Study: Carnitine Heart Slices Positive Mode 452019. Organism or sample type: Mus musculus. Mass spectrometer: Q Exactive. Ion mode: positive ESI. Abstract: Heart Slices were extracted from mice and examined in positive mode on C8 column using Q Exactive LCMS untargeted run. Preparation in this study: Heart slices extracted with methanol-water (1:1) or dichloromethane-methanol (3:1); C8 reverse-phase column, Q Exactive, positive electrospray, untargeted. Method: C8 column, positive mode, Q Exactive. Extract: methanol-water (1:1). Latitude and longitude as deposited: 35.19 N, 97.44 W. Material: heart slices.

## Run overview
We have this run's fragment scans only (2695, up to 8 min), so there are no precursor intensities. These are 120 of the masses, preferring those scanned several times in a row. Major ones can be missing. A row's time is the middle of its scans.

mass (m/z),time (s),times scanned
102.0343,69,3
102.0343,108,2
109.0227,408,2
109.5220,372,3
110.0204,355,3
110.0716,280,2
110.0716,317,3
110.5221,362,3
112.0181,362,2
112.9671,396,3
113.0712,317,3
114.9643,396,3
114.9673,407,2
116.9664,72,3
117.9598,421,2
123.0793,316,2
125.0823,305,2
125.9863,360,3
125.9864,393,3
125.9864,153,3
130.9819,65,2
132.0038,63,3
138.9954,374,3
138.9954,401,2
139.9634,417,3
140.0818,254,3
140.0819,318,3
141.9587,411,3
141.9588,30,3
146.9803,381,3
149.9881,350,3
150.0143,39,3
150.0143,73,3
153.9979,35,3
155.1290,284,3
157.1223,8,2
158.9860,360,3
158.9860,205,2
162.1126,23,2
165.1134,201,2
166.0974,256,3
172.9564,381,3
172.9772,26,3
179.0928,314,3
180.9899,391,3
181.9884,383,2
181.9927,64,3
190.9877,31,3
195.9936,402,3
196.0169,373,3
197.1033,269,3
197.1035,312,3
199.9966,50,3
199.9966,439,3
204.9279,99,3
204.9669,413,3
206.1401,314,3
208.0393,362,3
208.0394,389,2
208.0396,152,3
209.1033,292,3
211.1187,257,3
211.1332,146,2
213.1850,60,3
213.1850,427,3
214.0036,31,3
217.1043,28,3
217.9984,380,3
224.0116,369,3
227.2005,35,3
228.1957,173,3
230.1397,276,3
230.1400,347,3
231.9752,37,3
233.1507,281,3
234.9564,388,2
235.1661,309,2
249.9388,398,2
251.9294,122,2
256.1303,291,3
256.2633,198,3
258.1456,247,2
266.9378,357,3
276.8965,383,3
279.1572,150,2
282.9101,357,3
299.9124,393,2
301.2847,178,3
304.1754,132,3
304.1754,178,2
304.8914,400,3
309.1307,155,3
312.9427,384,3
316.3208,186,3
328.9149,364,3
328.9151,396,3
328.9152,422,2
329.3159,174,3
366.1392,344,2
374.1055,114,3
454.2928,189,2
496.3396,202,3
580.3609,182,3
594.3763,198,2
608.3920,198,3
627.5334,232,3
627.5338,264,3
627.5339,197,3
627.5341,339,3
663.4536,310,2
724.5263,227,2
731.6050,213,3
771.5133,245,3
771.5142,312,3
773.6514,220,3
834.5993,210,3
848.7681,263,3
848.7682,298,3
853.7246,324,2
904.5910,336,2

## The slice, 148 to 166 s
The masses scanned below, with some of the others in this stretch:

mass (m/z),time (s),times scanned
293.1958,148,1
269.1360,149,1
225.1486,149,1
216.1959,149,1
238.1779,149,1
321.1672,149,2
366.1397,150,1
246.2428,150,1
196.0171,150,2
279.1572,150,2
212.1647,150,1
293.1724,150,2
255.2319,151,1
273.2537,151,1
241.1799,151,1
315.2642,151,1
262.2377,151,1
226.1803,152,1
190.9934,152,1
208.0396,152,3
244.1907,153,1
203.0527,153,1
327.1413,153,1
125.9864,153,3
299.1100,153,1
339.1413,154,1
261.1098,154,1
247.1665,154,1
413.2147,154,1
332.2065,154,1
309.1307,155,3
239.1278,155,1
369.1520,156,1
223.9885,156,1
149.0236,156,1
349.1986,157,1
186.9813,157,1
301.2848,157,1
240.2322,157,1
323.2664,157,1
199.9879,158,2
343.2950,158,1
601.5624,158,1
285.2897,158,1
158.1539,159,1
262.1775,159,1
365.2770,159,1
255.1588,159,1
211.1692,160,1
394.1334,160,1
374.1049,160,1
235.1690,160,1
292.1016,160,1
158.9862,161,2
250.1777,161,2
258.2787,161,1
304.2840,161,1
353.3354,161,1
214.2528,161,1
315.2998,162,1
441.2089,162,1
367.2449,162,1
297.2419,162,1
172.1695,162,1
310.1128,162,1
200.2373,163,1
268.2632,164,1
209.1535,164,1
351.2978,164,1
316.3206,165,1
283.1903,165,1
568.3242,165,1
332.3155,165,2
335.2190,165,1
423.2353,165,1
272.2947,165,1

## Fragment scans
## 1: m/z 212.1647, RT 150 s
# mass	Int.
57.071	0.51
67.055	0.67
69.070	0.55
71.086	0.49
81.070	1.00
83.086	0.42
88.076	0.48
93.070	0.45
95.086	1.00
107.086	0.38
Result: Ion formula C12H22NO2+; adduct and structure open.
Annotated peaks:
- m/z 57.071 C4H9+ (loss of C8H13NO2)
- m/z 67.055 C5H7+ (loss of C7H15NO2)
- m/z 69.070 C5H9+ (loss of C7H13NO2)
- m/z 71.086 C5H11+ (loss of C7H11NO2)
- m/z 81.070 C6H9+ (loss of C6H13NO2)
- m/z 83.086 C6H11+ (loss of C6H11NO2)
- m/z 93.070 C7H9+ (loss of C5H13NO2)
- m/z 95.086 C7H11+ (loss of C5H11NO2)
- m/z 107.086 C8H11+ (loss of C4H11NO2)

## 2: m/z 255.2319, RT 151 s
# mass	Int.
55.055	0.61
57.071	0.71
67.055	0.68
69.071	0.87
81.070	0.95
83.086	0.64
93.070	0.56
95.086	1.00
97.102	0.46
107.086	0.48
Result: Ion formula C16H31O2+; adduct and structure open. Likely class: Fatty Acyls.
Annotated peaks:
- m/z 55.055 C4H7+
- m/z 57.071 C4H9+ (loss of C12H22O2)
- m/z 67.055 C5H7+ (loss of C11H24O2)
- m/z 69.071 C5H9+ (loss of C11H22O2)
- m/z 81.070 C6H9+ (loss of C10H22O2)
- m/z 83.086 C6H11+ (loss of C10H20O2)
- m/z 93.070 C7H9+
- m/z 95.086 C7H11+ (loss of C9H20O2)
- m/z 97.102 C7H13+ (loss of C9H18O2)
- m/z 107.086 C8H11+

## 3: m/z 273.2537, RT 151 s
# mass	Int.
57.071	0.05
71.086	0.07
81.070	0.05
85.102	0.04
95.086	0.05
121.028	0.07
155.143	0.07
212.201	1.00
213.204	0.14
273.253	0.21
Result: Ion formula C15H33N2O2+; adduct and structure open.
Annotated peaks:
- m/z 57.071 C4H9+
- m/z 71.086 C5H11+
- m/z 81.070 C6H9+
- m/z 85.102 C6H13+ (loss of C9H20N2O2)
- m/z 95.086 C7H11+
- m/z 155.143 C10H19O+ (loss of C5H14N2O)
- m/z 212.201 C13H26NO+ (loss of C2H7NO)
- m/z 273.253 precursor

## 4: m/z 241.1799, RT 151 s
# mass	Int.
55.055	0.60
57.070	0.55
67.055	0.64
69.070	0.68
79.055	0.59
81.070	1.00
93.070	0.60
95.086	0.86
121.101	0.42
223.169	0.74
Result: Ion formula C14H25O3+; adduct and structure open.
Annotated peaks:
- m/z 55.055 C4H7+ (loss of C10H18O3)
- m/z 57.070 C4H9+ (loss of C10H16O3)
- m/z 67.055 C5H7+ (loss of C9H18O3)
- m/z 69.070 C5H9+ (loss of C9H16O3)
- m/z 79.055 C6H7+ (loss of C8H18O3)
- m/z 81.070 C6H9+ (loss of C8H16O3)
- m/z 93.070 C7H9+ (loss of C7H16O3)
- m/z 95.086 C7H11+ (loss of C7H14O3)
- m/z 121.101 C9H13+ (loss of C5H12O3)
- m/z 223.169 C14H23O2+ (loss of H2O)

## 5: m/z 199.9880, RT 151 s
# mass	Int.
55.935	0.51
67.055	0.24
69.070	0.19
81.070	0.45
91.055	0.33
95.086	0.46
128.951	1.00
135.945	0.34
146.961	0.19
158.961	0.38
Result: Reads as iron adduct ion (FeC5H8N2O3+).

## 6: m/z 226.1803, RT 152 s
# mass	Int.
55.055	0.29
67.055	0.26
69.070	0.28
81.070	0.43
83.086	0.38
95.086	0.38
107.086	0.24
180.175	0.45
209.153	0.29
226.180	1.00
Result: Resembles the [M+H-H2O]+ spectrum of FA 13:1;O2 (m/z 227.1642); the precursor differs by +HN -O. Ion formula C13H24NO2+. Most simply O replaced by NH (such as acid to amide), position undetermined. The scaffold is a hypothesis.
Annotated peaks:
- m/z 55.055 C4H7+ (loss of C9H17NO2)
- m/z 67.055 C5H7+ (loss of C8H17NO2)
- m/z 69.070 C5H9+ (loss of C8H15NO2)
- m/z 81.070 C6H9+ (loss of C7H15NO2)
- m/z 83.086 C6H11+ (loss of C7H13NO2)
- m/z 95.086 C7H11+ (loss of C6H13NO2)
- m/z 107.086 C8H11+ (loss of C5H13NO2)
- m/z 180.175 C12H22N+ (loss of CH2O2)
- m/z 226.180 precursor

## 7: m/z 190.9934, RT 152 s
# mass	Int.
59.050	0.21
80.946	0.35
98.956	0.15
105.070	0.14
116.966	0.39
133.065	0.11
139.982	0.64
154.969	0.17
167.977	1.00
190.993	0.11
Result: Likely inorganic or metal-containing ion. This scan alone may not settle the call.

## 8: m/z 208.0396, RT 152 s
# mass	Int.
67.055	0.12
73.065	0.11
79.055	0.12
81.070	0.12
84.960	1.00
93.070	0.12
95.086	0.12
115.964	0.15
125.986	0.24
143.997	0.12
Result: Fragments with one fitting formula: 73.065 C4H9O+, 67.055 C5H7+. Formula: undetermined. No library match.

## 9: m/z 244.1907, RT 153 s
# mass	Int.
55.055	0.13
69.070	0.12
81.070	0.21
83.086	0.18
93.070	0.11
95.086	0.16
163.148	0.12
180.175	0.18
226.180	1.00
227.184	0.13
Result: Likely formula C13H25NO3 ([M+H]+, ion C13H26NO3+). Likely class: Fatty Acyls.
Annotated peaks:
- m/z 55.055 C4H7+ (loss of C9H19NO3)
- m/z 69.070 C5H9+ (loss of C8H17NO3)
- m/z 81.070 C6H9+ (loss of C7H17NO3)
- m/z 83.086 C6H11+ (loss of C7H15NO3)
- m/z 93.070 C7H9+
- m/z 95.086 C7H11+ (loss of C6H15NO3)
- m/z 163.148 C12H19+
- m/z 180.175 C12H22N+ (loss of CH2O2 + H2O)
- m/z 226.180 C13H24NO2+ (loss of H2O)
Chance of each structure for C13H25NO3 [M+H]+:
- 13-amino-13-oxotridecanoic acid, NC(=O)CCCCCCCCCCCC(=O)O (in silico) (0.21)
- not listed (0.79)

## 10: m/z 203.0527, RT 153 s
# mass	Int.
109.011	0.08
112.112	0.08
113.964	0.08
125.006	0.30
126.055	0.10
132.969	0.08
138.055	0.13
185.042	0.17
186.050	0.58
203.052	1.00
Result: Best structure, with high confidence: Diphenylsulfoxide, [O-][S+](c1ccccc1)c1ccccc1 (C12H10OS, [M+H]+).
Annotated peaks:
- m/z 109.011 C6H5S+ (loss of C6H6O)
- m/z 125.006 C6H5OS+ from *[S+]([O-])c1ccccc1
- m/z 185.042 C12H9S+ (loss of H2O)
- m/z 186.050 C12H10S+•
- m/z 203.052 precursor
Chance of each structure for C12H10OS [M+H]+:
- Diphenylsulfoxide, [O-][S+](c1ccccc1)c1ccccc1 (0.90)
- not listed (0.10)

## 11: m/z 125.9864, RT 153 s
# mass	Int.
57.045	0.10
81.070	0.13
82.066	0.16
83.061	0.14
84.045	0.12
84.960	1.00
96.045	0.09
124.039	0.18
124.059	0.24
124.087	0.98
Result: Formula: undetermined. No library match.

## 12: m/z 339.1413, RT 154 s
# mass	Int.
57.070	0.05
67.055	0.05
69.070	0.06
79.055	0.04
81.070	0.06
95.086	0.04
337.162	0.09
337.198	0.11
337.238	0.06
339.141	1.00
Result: Fragments with one fitting formula: 95.086 C7H11+, 81.070 C6H9+, 79.055 C6H7+, 69.070 C5H9+, 67.055 C5H7+, 57.070 C4H9+. Formula: undetermined. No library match.

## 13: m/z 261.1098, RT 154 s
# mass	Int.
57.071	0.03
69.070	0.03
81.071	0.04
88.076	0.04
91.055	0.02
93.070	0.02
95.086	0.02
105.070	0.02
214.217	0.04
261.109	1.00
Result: Fragments with one fitting formula: 105.070 C8H9+, 95.086 C7H11+, 93.070 C7H9+, 91.055 C7H7+, 88.076 C4H10NO+, 81.071 C6H9+, 69.070 C5H9+, 57.071 C4H9+. Often a marker: 91.055 (benzyl or tropylium); isomers are possible. Formula: undetermined. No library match.

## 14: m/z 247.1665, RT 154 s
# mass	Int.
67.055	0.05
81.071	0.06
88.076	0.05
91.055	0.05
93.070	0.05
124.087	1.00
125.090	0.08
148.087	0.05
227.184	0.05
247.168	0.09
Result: Tentative composition C12H19N6+.
Annotated peaks:
- m/z 67.055 C5H7+ (loss of C7H12N6)
- m/z 81.071 C6H9+ (loss of C6H10N6)
- m/z 91.055 C7H7+ (loss of C5H12N6)
- m/z 93.070 C7H9+ (loss of C5H10N6)
- m/z 124.087 C6H10N3+ (loss of C6H9N3)
- m/z 148.087 C8H10N3+ (loss of C4H9N3)

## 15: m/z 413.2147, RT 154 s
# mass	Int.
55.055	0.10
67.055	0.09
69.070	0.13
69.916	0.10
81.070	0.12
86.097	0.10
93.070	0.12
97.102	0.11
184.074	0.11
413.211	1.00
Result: Fragments with one fitting formula: 97.102 C7H13+, 93.070 C7H9+, 86.097 C5H12N+, 81.070 C6H9+, 69.070 C5H9+, 67.055 C5H7+, 55.055 C4H7+. Formula: undetermined. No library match.

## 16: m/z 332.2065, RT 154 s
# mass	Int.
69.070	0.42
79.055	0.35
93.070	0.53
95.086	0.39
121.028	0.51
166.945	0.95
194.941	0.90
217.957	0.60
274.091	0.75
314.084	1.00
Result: Fragments with one fitting formula: 95.086 C7H11+, 93.070 C7H9+, 79.055 C6H7+, 69.070 C5H9+. Formula: undetermined. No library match.

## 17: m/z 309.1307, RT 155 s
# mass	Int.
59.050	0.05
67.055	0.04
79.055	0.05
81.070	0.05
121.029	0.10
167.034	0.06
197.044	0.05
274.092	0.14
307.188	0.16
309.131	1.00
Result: Tentative composition C14H22NaO6+. This spectrum alone may not be enough to confirm it.
Annotated peaks:
- m/z 59.050 C3H7O+
- m/z 67.055 C5H7+
- m/z 79.055 C6H7+
- m/z 81.070 C6H9+
- m/z 121.029 C7H5O2+
- m/z 167.034 C8H7O4+
- m/z 197.044 C9H9O5+
- m/z 309.131 precursor

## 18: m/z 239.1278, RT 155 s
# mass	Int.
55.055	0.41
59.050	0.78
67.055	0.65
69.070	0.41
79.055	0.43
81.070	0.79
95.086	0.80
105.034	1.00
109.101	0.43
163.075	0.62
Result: Likely formula C13H18O4 ([M+H]+, ion C13H19O4+). Likely class: Benzene and substituted derivatives.
Annotated peaks:
- m/z 55.055 C4H7+ (loss of C9H12O4)
- m/z 59.050 C3H7O+ (loss of C10H12O3)
- m/z 67.055 C5H7+ (loss of C8H12O4)
- m/z 69.070 C5H9+ (loss of C8H10O4)
- m/z 79.055 C6H7+ (loss of C7H12O4)
- m/z 81.070 C6H9+ (loss of C7H10O4)
- m/z 95.086 C7H11+ (loss of C6H8O4)
- m/z 105.034 C7H5O+ (loss of C6H14O3)
- m/z 109.101 C8H13+ (loss of C5H6O4)
- m/z 163.075 C10H11O2+ (loss of C3H8O2)

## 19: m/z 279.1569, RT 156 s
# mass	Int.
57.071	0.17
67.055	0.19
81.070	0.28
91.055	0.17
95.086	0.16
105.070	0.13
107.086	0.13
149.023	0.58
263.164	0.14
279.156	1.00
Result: Tentative composition C14H24NaO4+. This scan alone may not settle the call.
Annotated peaks:
- m/z 57.071 C4H9+
- m/z 67.055 C5H7+
- m/z 81.070 C6H9+ (loss of C8H15NaO4)
- m/z 91.055 C7H7+
- m/z 95.086 C7H11+ (loss of C7H13NaO4)
- m/z 105.070 C8H9+
- m/z 107.086 C8H11+ (loss of C6H13NaO4)
- m/z 279.156 precursor

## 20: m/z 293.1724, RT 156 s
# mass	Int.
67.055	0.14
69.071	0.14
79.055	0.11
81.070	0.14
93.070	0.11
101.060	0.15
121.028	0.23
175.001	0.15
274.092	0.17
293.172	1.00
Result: Tentative composition C15H26NaO4+. This spectrum alone may not be enough to confirm it.
Annotated peaks:
- m/z 67.055 C5H7+
- m/z 69.071 C5H9+
- m/z 79.055 C6H7+
- m/z 81.070 C6H9+
- m/z 93.070 C7H9+
- m/z 101.060 C5H9O2+ (loss of C10H17NaO2)
- m/z 121.028 C7H5O2+
- m/z 293.172 precursor

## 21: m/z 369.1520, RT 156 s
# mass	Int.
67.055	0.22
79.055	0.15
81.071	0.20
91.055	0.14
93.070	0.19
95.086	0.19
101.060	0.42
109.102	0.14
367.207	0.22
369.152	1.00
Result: Fragments with one fitting formula: 109.102 C8H13+, 101.060 C5H9O2+, 95.086 C7H11+, 93.070 C7H9+, 91.055 C7H7+, 81.071 C6H9+, 79.055 C6H7+, 67.055 C5H7+. Often a marker: 91.055 (benzyl or tropylium); isomers are possible. Formula: undetermined. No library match.

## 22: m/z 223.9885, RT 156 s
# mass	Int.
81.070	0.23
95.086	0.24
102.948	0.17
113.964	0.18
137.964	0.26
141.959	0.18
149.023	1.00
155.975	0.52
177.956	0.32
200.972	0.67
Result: Reads as iron adduct ion (FeC8H7N3Na+). This scan alone may not settle the call.

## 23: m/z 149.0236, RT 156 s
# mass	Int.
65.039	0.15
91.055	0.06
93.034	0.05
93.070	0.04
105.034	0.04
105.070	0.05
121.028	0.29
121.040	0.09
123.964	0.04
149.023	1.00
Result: Ion formula C8H5O3+; adduct and structure open.
Annotated peaks:
- m/z 65.039 C5H5+ (loss of C3O3)
- m/z 93.034 C6H5O+ (loss of C2O2)
- m/z 105.034 C7H5O+ (loss of CO2)
- m/z 121.028 C7H5O2+ (loss of CO)
- m/z 149.023 precursor

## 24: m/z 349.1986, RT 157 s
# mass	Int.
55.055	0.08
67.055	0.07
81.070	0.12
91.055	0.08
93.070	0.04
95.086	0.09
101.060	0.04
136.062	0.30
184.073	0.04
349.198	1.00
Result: Fragments with one fitting formula: 101.060 C5H9O2+, 95.086 C7H11+, 93.070 C7H9+, 91.055 C7H7+, 81.070 C6H9+, 67.055 C5H7+, 55.055 C4H7+. Often a marker: 91.055 (benzyl or tropylium); isomers are possible. Formula: undetermined. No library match.

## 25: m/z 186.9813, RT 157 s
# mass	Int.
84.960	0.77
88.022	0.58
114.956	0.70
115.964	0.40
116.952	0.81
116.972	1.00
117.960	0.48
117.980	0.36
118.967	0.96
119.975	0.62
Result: Likely inorganic or metal-containing ion.

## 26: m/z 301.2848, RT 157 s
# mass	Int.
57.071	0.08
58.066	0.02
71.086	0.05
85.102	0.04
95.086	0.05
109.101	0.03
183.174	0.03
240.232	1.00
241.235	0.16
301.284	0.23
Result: Ion formula C17H37N2O2+; adduct and structure open.

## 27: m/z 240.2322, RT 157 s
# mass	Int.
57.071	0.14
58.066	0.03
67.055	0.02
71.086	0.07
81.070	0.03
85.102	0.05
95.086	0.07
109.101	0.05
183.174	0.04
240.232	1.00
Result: Ion formula C15H30NO+; adduct and structure open.
Annotated peaks:
- m/z 57.071 C4H9+ (loss of C11H21NO)
- m/z 58.066 C3H8N+ (loss of C12H22O)
- m/z 67.055 C5H7+ (loss of C10H23NO)
- m/z 71.086 C5H11+ (loss of C10H19NO)
- m/z 81.070 C6H9+ (loss of C9H21NO)
- m/z 85.102 C6H13+ (loss of C9H17NO)
- m/z 95.086 C7H11+ (loss of C8H19NO)
- m/z 109.101 C8H13+ (loss of C7H17NO)
- m/z 183.174 C12H23O+ (loss of C3H7N)
- m/z 240.232 precursor

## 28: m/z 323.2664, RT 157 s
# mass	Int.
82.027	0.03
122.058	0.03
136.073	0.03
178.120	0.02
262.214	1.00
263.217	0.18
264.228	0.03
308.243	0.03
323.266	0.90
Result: [M+Na]+ of C17H36N2O2; probably lauramidopropyl dimethylamine oxide, CCCCCCCCCCCC(=O)NCCC[N+](C)(C)[O-] or a near isomer. Another ion of the same compound would help confirm this.
Annotated peaks:
- m/z 262.214 C15H29NNaO+ (loss of C2H7NO)
- m/z 323.266 precursor

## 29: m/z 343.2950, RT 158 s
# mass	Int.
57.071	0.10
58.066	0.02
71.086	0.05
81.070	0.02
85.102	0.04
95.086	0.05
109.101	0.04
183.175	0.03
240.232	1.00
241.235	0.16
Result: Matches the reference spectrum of Lauramidopropyl betaine. Formula C19H38N2O3, ion [M+H]+, structure CCCCCCCCCCCC(=O)NCCC[N+](C)(C)CC(=O)[O-]. Chain, branch and double-bond positions are not determined.
Annotated peaks:
- m/z 57.071 C4H9+
- m/z 58.066 C3H8N+
- m/z 71.086 C5H11+
- m/z 81.070 C6H9+
- m/z 85.102 C6H13+
- m/z 95.086 C7H11+
- m/z 109.101 C8H13+
- m/z 183.175 C12H23O+ (loss of C7H16N2O2)
- m/z 240.232 C15H30NO+ (loss of C4H9NO2)

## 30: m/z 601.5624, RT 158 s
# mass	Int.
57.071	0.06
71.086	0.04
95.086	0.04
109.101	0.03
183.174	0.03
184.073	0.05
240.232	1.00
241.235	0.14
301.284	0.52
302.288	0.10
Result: Appears at about the same time as scan 28, and the two masses fit one molecule, C17H36N2O2, as [M+Na]+ there and [2M+H]+ here. The ion is then C34H73N4O4+.
Annotated peaks:
- m/z 57.071 C4H9+
- m/z 95.086 C7H11+
- m/z 301.284 C17H37N2O2+

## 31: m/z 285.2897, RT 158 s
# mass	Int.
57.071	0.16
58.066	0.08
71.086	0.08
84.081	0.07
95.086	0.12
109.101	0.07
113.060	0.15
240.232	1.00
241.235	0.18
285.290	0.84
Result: C17H36N2O, [M+H]+: N-[3-(Dimethylamino)propyl]dodecanamide or an isomer (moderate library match). CCCCCCCCCCCC(=O)NCCCN(C)C Chain isomers are possible.
Annotated peaks:
- m/z 57.071 C4H9+
- m/z 58.066 C3H8N+
- m/z 71.086 C5H11+
- m/z 95.086 C7H11+
- m/z 109.101 C8H13+
- m/z 240.232 C15H30NO+ (loss of C2H7N)
- m/z 285.290 precursor

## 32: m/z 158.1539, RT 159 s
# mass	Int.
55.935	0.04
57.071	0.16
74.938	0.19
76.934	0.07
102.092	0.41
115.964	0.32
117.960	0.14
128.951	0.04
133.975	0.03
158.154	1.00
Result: Ion formula C9H20NO+; adduct and structure open. This scan alone may not settle the call.

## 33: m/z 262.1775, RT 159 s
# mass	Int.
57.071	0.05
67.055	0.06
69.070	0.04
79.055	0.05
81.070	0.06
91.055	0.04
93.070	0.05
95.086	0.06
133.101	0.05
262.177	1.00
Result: Ion formula C14H25NNaO2+; adduct and structure open. Another ion of the same compound would help confirm this.
Annotated peaks:
- m/z 57.071 C4H9+
- m/z 67.055 C5H7+ (loss of C9H18NNaO2)
- m/z 69.070 C5H9+ (loss of C9H16NNaO2)
- m/z 79.055 C6H7+ (loss of C8H18NNaO2)
- m/z 81.070 C6H9+ (loss of C8H16NNaO2)
- m/z 91.055 C7H7+
- m/z 93.070 C7H9+ (loss of C7H16NNaO2)
- m/z 95.086 C7H11+ (loss of C7H14NNaO2)
- m/z 133.101 C10H13+
- m/z 262.177 precursor

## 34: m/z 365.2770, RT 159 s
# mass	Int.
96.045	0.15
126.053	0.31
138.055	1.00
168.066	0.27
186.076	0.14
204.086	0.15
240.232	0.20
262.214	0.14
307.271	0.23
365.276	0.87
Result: Appears at about the same time as scan 29, and together they fit one molecule, C19H38N2O3, as [M+H]+ there and [M+Na]+ here. Without that clue: Fragments with one fitting formula: 96.045 C5H6NO+. Formula: undetermined. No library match.

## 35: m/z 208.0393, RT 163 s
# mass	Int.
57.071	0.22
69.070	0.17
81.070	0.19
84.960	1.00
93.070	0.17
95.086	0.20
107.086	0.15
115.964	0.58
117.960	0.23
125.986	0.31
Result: Fragments with one fitting formula: 69.070 C5H9+, 57.071 C4H9+. Formula: undetermined. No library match.

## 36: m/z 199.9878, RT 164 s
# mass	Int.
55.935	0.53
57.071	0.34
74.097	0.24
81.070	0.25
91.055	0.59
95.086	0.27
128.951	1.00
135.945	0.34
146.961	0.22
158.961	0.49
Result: Reads as iron adduct ion (FeC5H8N2O3+).

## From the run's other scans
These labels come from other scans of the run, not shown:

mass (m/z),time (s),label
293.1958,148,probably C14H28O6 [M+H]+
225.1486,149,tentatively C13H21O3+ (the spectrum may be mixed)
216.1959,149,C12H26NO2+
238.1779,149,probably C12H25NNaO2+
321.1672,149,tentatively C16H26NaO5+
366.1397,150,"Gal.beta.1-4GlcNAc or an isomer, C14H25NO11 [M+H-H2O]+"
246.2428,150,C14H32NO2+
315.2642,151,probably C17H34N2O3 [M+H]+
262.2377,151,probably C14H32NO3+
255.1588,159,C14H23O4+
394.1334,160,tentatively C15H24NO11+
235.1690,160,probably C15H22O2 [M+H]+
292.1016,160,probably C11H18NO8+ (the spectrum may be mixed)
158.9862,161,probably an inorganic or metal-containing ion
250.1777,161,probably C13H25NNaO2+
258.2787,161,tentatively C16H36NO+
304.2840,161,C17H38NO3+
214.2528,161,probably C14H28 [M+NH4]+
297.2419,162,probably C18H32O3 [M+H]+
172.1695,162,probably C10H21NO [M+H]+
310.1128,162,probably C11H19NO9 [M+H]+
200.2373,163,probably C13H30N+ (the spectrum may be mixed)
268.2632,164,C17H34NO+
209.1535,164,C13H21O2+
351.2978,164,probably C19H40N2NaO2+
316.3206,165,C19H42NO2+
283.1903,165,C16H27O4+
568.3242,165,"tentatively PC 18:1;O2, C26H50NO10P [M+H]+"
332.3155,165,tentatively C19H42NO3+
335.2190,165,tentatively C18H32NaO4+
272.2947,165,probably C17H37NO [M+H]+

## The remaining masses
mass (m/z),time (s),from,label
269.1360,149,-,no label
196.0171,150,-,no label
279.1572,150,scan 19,tentatively C14H24NaO4+
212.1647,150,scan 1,C12H22NO2+
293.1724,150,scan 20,tentatively C15H26NaO4+
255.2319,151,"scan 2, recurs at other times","C16H31O2+ (perhaps background, or a peak's tail)"
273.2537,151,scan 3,C15H33N2O2+
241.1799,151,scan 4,C14H25O3+
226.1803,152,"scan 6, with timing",probably [M+H-H2O]+ of the molecule that gives 244.1907 (C13H25NO3)
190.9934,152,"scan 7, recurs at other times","probably an inorganic or metal-containing ion (perhaps background, or a peak's tail)"
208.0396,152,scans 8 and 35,no label
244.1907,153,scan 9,probably C13H25NO3 [M+H]+
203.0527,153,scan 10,"Diphenylsulfoxide, C12H10OS [M+H]+, usually a lab contaminant"
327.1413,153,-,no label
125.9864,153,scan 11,no label
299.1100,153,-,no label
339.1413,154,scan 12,no label
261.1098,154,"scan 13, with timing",probably [M+Na]+ of the molecule that gives 239.1278 (C13H18O4)
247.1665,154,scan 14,tentatively C12H19N6+
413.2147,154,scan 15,no label
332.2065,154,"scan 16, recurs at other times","no label (perhaps background, or a peak's tail)"
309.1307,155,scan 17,tentatively C14H22NaO6+
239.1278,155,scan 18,probably C13H18O4 [M+H]+
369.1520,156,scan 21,no label
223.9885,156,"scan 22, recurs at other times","probably an iron adduct ion (perhaps background, or a peak's tail)"
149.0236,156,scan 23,C8H5O3+
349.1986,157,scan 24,no label
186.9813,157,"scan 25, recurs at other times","probably an inorganic or metal-containing ion (perhaps background, or a peak's tail)"
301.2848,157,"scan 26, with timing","probably [M+H]+ of the molecule that gives 323.2664 (likely lauramidopropyl dimethylamine oxide or an isomer), usually a lab contaminant"
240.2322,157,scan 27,C15H30NO+
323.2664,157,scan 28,"likely lauramidopropyl dimethylamine oxide or an isomer, C17H36N2O2 [M+Na]+, usually a lab contaminant"
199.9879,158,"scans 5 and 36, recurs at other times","probably an iron adduct ion (perhaps background, or a peak's tail)"
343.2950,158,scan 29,"putatively Lauramidopropyl betaine or an isomer, C19H38N2O3 [M+H]+, usually a lab contaminant"
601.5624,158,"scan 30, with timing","probably [2M+H]+ of the molecule that gives 323.2664 (likely lauramidopropyl dimethylamine oxide or an isomer), usually a lab contaminant"
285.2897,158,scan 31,"tentatively N-[3-(Dimethylamino)propyl]dodecanamide or an isomer, C17H36N2O [M+H]+, usually a lab contaminant"
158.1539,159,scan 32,probably C9H20NO+
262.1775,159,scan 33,probably C14H25NNaO2+
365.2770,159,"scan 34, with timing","probably [M+Na]+ of the molecule that gives 343.2950 (putatively Lauramidopropyl betaine or an isomer), usually a lab contaminant"
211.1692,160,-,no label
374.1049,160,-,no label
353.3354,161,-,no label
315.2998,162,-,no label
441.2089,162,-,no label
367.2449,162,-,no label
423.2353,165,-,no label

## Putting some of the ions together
- At 153 s, 2 masses probably come from one molecule, C13H25NO3: 244.1907 [M+H]+ and 226.1803 [M+H-H2O]+.
- At 155 s, 2 masses probably come from one molecule, C13H18O4: 239.1278 [M+H]+ and 261.1098 [M+Na]+.
- At 157 s, 3 masses probably come from one molecule, likely lauramidopropyl dimethylamine oxide or an isomer (C17H36N2O2), usually a lab contaminant: 323.2664 [M+Na]+, 301.2848 [M+H]+ and 601.5624 [2M+H]+.
- At 158 s, 2 masses probably come from one molecule, putatively Lauramidopropyl betaine or an isomer (C19H38N2O3), usually a lab contaminant: 343.2950 [M+H]+ and 365.2770 [M+Na]+.